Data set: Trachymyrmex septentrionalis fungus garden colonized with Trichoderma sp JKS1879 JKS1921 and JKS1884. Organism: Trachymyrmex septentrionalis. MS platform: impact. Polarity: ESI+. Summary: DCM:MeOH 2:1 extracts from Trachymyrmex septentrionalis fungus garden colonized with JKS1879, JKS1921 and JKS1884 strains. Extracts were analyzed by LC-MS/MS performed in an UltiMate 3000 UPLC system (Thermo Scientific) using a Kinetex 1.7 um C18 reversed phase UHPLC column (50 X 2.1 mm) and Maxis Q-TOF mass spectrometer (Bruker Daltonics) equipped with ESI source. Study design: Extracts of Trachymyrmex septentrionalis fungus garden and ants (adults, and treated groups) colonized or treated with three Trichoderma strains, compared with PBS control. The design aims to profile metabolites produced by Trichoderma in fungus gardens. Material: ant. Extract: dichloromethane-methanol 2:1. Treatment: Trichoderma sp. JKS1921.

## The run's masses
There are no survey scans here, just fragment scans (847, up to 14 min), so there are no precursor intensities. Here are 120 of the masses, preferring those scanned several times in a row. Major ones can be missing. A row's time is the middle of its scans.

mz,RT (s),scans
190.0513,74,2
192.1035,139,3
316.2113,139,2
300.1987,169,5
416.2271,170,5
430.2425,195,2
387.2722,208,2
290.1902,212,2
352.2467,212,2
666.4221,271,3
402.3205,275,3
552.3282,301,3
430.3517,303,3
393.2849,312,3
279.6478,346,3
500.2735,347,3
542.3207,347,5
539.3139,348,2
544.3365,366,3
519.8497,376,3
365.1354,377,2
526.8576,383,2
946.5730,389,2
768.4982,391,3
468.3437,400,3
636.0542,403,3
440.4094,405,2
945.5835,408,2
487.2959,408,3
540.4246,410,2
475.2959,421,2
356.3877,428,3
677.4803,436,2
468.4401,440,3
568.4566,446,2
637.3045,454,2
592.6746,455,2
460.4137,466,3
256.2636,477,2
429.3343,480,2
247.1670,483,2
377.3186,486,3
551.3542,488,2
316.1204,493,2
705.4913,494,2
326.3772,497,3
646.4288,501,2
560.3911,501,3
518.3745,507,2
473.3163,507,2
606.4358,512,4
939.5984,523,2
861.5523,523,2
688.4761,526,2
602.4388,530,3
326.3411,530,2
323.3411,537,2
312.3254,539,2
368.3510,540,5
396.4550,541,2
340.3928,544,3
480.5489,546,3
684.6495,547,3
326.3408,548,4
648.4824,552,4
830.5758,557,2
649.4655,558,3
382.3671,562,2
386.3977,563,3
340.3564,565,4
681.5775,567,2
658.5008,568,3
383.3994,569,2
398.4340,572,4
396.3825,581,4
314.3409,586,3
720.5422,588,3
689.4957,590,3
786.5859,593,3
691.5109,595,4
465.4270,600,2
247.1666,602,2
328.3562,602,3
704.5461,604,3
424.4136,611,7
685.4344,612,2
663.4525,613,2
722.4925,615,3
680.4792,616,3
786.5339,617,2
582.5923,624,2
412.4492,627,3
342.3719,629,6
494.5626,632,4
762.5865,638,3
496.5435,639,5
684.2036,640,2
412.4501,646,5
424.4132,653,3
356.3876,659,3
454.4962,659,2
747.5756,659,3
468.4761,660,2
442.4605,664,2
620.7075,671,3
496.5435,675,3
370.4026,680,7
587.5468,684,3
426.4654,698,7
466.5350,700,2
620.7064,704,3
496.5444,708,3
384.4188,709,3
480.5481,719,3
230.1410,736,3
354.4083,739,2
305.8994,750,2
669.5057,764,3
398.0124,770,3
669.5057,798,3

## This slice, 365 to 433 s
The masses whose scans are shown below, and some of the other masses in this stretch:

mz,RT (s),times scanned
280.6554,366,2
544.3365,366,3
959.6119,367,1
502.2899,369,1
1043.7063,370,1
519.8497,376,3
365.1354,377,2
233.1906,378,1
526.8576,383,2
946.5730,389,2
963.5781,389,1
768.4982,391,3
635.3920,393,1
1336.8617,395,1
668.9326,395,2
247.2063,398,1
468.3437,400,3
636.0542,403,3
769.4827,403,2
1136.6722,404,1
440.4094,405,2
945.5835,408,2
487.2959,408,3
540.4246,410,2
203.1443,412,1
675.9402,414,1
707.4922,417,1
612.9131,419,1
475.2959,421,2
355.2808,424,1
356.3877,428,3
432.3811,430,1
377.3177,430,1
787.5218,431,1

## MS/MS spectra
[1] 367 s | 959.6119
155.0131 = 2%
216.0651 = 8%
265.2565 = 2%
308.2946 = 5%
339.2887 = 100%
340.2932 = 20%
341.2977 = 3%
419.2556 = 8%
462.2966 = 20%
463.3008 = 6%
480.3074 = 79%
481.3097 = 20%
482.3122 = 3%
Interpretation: Ion formula C46H93N2O14P2+; adduct and structure open. Estimated probability 0.97. Likely class: Glycerophospholipids.
Peak assignments: 308.2946: C20H38NO+; 339.2887: C21H39O3+

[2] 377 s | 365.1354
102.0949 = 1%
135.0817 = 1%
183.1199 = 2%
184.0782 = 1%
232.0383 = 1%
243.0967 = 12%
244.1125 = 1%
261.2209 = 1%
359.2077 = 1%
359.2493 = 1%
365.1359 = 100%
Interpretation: Best ion formula, uncertain: C20H22NaO5+. This scan alone may not settle the call.

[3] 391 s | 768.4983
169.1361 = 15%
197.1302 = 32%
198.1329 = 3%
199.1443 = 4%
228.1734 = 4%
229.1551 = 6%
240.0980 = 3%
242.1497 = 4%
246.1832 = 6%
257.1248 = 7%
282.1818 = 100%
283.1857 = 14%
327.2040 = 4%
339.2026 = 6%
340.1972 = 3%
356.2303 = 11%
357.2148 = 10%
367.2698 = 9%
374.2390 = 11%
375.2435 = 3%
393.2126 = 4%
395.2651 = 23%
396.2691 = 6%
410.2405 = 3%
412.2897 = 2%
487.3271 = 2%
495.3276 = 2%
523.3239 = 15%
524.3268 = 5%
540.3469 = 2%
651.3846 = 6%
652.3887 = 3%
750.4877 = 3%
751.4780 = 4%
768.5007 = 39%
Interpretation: Best ion formula, uncertain: C36H66N9O9+. Estimated probability 0.55.
Peak assignments: 197.1302: C10H17N2O2+; 246.1832: C11H24N3O3+; 651.3846: C30H51N8O8+ loss of C6H15NO; 751.4780: C36H63N8O9+ loss of NH3; 768.5007: C36H66N9O9+ precursor

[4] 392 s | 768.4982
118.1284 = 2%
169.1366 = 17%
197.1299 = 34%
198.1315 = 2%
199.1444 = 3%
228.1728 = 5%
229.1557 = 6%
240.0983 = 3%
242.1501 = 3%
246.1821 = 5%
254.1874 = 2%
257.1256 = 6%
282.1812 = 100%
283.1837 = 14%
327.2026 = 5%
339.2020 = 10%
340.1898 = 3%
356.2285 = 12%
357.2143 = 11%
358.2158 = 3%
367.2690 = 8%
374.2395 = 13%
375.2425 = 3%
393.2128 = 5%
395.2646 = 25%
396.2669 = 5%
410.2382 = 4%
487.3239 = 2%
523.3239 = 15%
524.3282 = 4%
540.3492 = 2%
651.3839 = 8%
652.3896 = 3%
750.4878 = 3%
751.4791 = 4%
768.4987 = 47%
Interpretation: Best ion formula, uncertain: C36H66N9O9+. Estimated probability 0.55.
Peak assignments: 197.1299: C10H17N2O2+; 228.1728: C11H22N3O2+; 229.1557: C11H21N2O3+; 246.1821: C11H24N3O3+; 651.3839: C30H51N8O8+ loss of C6H15NO; 751.4791: C36H63N8O9+ loss of NH3; 768.4987: C36H66N9O9+ precursor

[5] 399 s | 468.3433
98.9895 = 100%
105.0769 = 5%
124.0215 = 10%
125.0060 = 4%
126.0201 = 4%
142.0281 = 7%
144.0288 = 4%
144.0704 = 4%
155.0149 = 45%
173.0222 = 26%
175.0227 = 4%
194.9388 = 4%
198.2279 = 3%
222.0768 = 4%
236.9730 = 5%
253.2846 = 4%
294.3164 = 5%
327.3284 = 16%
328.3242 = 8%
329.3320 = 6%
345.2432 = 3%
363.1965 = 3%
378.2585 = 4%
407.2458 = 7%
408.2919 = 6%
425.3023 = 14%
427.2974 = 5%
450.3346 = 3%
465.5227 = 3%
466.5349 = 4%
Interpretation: Ion formula C23H51NO6P+; adduct and structure open. Much of the strong signal is not assigned to this ion.

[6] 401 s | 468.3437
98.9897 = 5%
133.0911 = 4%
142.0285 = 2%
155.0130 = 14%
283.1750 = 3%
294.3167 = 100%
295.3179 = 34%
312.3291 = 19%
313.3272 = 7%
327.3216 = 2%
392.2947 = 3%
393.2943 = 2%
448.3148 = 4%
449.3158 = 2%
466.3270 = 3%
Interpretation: Likely the lipid LPE O-18:0 (C23H50NO6P, [M+H]+). Estimated probability 0.87.
Peak assignments: 294.3167: C20H40N+; 312.3291: C20H42NO+ loss of C3H9O5P

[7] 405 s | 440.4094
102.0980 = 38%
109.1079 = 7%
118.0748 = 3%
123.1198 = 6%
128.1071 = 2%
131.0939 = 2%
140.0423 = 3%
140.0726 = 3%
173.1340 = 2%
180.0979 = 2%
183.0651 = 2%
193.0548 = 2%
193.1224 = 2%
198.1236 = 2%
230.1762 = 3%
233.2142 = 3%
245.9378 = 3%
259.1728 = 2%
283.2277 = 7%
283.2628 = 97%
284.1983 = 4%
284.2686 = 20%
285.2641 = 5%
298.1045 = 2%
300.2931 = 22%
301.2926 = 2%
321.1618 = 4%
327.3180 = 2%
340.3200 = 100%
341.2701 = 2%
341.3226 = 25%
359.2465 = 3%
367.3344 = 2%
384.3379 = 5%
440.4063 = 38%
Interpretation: Best ion formula, uncertain: C27H54NO3+. This scan alone may not settle the call.

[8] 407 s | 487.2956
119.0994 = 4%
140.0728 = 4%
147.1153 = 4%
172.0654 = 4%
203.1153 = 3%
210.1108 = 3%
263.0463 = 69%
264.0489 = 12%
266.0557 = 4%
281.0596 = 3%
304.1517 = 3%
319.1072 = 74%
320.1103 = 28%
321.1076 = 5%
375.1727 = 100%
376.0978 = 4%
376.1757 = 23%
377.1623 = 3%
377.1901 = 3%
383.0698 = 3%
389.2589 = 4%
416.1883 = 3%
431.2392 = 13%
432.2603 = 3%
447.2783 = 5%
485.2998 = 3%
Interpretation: [M+H]+ of C29H43O4P; best candidate, uncertain: CC(C)(C)c1cc2c(c(C(C)(C)C)c1)OP(=O)(O)Oc1c(cc(C(C)(C)C)cc1C(C)(C)C)C2. Estimated probability 0.56.
Structure candidates for C29H43O4P [M+H]+, most likely first: 56% CC(C)(C)c1cc2c(c(C(C)(C)C)c1)OP(=O)(O)Oc1c(cc(C(C)(C)C)cc1C(C)(C)C)C2; 44% none of these
Peak assignments: 263.0463: C13H12O4P+; 375.1727: C21H28O4P+ loss of C8H16; 431.2392: C25H36O4P+ loss of C4H8

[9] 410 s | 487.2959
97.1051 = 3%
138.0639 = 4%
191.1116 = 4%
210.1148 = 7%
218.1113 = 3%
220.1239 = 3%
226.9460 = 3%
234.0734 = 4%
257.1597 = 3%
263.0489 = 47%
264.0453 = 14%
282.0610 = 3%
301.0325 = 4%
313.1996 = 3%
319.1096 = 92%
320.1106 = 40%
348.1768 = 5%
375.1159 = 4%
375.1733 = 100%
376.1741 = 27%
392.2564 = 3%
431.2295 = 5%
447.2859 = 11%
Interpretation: [M+H]+ of C29H43O4P; best candidate, uncertain: CC(C)(C)c1cc2c(c(C(C)(C)C)c1)OP(=O)(O)Oc1c(cc(C(C)(C)C)cc1C(C)(C)C)C2. Estimated probability 0.56.
Structure candidates for C29H43O4P [M+H]+, most likely first: 56% CC(C)(C)c1cc2c(c(C(C)(C)C)c1)OP(=O)(O)Oc1c(cc(C(C)(C)C)cc1C(C)(C)C)C2; 44% none of these
Peak assignments: 319.1096: C17H20O4P+ loss of C12H24; 375.1733: C21H28O4P+ loss of C8H16

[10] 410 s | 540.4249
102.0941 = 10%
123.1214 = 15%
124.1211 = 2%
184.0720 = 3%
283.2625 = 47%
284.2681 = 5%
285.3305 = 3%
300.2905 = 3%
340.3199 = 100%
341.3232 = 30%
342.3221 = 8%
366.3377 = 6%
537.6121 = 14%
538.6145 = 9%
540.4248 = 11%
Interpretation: Ion formula C31H58NO6+; adduct and structure open. This scan alone may not settle the call.

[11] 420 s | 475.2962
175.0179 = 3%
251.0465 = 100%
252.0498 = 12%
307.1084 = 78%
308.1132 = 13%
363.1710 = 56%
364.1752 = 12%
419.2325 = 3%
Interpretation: Ion formula C28H44O4P+; adduct and structure open. This scan alone may not settle the call.

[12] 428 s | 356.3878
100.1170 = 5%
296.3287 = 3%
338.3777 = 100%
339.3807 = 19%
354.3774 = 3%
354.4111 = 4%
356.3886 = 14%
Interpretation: C23H50NO+; most likely C23H49NO as [M+H]+. No structure assigned. Estimated probability 0.93.
Peak assignments: 338.3777: C23H48N+ loss of H2O; 356.3886: C23H50NO+ precursor

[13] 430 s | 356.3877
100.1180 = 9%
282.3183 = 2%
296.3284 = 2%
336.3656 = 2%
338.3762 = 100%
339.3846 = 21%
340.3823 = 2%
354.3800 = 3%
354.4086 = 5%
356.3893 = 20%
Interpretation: Ion formula C23H50NO+; adduct and structure open. This scan alone may not settle the call.

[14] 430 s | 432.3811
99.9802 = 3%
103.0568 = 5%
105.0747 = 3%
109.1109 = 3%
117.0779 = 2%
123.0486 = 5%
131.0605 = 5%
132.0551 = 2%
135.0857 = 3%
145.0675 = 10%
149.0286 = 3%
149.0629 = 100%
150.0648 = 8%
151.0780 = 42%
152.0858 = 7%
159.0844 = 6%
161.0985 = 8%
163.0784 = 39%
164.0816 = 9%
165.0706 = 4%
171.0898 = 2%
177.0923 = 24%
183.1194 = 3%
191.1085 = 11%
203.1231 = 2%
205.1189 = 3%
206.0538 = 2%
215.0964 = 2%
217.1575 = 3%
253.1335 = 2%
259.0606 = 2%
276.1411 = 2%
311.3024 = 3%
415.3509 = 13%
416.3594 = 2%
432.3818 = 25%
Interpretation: Best ion formula, uncertain: C28H50NO2+. This scan alone may not settle the call. Much of the strong signal is not assigned to this ion.

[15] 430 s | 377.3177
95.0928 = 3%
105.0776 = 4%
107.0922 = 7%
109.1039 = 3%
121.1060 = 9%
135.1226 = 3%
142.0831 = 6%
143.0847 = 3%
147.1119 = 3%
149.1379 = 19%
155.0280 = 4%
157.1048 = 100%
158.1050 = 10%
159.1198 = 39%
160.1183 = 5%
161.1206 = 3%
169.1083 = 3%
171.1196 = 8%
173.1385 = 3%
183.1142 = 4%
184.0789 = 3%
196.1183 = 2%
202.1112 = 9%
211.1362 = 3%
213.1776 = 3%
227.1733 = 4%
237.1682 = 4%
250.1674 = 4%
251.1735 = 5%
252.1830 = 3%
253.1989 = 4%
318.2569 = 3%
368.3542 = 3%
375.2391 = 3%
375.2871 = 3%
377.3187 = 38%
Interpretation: Best ion formula, uncertain: C23H46KO+. Another ion of the same compound would help confirm this. Much of the strong signal is not assigned to this ion.

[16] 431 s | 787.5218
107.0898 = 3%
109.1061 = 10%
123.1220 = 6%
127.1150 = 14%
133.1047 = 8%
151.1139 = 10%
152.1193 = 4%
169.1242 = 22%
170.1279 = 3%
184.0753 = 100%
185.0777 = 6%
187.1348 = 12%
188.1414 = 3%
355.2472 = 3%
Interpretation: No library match. Formula: undetermined. Fragments with one fitting formula: 169.1242 C10H17O2+, 151.1139 C10H15O+.

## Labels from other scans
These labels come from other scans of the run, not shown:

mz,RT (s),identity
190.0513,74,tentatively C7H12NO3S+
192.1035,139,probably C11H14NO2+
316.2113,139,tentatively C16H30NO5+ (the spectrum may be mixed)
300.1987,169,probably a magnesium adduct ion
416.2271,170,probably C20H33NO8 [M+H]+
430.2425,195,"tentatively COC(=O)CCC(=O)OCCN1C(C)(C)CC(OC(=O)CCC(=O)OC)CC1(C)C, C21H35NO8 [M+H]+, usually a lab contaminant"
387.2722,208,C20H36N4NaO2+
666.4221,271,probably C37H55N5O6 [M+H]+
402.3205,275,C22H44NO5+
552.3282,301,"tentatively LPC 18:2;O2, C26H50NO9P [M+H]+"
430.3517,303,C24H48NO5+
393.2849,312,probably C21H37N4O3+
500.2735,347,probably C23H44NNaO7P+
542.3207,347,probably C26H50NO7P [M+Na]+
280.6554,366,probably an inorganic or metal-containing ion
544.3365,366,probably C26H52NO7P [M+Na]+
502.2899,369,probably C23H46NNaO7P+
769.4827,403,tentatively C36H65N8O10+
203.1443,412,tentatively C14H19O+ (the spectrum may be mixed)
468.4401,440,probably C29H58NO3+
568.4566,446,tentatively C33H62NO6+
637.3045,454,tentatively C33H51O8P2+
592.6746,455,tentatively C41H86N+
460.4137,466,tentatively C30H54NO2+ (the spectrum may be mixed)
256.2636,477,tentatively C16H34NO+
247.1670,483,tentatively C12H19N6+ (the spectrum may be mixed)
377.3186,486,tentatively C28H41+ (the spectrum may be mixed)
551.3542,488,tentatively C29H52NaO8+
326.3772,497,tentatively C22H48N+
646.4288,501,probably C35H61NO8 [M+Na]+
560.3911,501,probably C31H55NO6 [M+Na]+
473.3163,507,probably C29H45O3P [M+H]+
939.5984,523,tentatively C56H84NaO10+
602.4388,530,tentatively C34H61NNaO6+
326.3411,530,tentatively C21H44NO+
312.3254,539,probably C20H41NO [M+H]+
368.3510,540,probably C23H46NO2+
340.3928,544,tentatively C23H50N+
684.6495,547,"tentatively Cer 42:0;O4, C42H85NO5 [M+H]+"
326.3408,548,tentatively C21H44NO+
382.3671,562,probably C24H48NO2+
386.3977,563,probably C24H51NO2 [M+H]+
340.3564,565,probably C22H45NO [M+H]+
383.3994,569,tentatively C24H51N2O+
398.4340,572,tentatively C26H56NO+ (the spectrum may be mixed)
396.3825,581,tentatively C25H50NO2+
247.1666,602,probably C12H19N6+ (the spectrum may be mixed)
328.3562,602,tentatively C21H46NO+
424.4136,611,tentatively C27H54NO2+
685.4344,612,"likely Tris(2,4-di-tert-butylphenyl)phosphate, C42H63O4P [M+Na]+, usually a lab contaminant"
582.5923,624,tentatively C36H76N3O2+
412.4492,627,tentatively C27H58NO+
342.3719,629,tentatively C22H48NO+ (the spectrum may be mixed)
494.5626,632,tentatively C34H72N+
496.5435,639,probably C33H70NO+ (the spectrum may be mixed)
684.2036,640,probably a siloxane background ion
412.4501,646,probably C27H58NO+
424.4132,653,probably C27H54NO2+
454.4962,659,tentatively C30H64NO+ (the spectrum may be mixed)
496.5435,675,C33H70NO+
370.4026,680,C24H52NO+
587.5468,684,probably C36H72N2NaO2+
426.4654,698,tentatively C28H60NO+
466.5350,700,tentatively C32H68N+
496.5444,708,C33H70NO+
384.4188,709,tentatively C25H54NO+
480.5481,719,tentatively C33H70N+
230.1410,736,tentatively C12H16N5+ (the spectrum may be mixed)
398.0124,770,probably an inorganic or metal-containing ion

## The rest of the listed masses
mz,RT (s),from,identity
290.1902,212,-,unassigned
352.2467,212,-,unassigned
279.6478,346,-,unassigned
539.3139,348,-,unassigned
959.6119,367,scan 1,C46H93N2O14P2+
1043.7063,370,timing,probably [2M+H]+ of the molecule that gives 544.3365 (C26H52NO7P)
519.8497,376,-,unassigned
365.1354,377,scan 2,tentatively C20H22NaO5+
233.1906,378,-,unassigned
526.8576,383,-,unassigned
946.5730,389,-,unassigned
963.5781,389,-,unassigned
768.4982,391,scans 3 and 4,tentatively C36H66N9O9+
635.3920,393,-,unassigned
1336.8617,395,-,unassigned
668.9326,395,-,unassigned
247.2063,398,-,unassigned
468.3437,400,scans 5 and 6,"likely LPE O-18:0, C23H50NO6P [M+H]+"
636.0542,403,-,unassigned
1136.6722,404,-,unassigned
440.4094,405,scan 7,tentatively C27H54NO3+
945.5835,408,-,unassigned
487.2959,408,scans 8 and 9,"tentatively CC(C)(C)c1cc2c(c(C(C)(C)C)c1)OP(=O)(O)Oc1c(cc(C(C)(C)C)cc1C(C)(C)C)C2, C29H43O4P [M+H]+, usually a lab contaminant"
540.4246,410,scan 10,probably C31H58NO6+
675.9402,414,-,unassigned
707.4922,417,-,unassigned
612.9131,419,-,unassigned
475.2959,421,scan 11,probably C28H44O4P+
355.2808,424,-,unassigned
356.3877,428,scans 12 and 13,probably C23H49NO [M+H]+
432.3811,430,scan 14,tentatively C28H50NO2+ (the spectrum may be mixed)
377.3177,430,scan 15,tentatively C23H46KO+ (the spectrum may be mixed)
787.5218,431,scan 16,unassigned
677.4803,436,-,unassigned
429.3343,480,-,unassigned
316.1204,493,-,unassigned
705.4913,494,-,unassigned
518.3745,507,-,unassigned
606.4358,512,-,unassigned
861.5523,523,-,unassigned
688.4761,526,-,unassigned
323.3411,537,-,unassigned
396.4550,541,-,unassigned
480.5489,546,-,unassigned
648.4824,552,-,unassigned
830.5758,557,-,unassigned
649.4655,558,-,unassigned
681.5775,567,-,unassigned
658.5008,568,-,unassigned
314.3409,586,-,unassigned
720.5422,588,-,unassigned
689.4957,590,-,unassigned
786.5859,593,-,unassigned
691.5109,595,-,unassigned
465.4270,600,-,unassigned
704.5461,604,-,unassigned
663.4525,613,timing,"probably [M+H]+ of the molecule that gives 685.4344 (likely Tris(2,4-di-tert-butylphenyl)phosphate), usually a lab contaminant"
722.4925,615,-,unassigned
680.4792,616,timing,"probably [M+NH4]+ of the molecule that gives 685.4344 (likely Tris(2,4-di-tert-butylphenyl)phosphate), usually a lab contaminant"
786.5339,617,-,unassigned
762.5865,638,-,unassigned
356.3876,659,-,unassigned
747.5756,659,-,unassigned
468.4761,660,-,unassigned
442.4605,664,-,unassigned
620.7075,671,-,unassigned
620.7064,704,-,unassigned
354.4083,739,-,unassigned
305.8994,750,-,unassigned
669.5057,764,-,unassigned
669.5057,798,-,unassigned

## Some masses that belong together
- At 366 s, 2 masses probably come from one molecule, C26H52NO7P: 544.3365 [M+Na]+ and 1043.7063 [2M+H]+.
- At 612 s, 3 masses probably come from one molecule, likely Tris(2,4-di-tert-butylphenyl)phosphate (C42H63O4P), usually a lab contaminant: 685.4344 [M+Na]+, 663.4525 [M+H]+ and 680.4792 [M+NH4]+.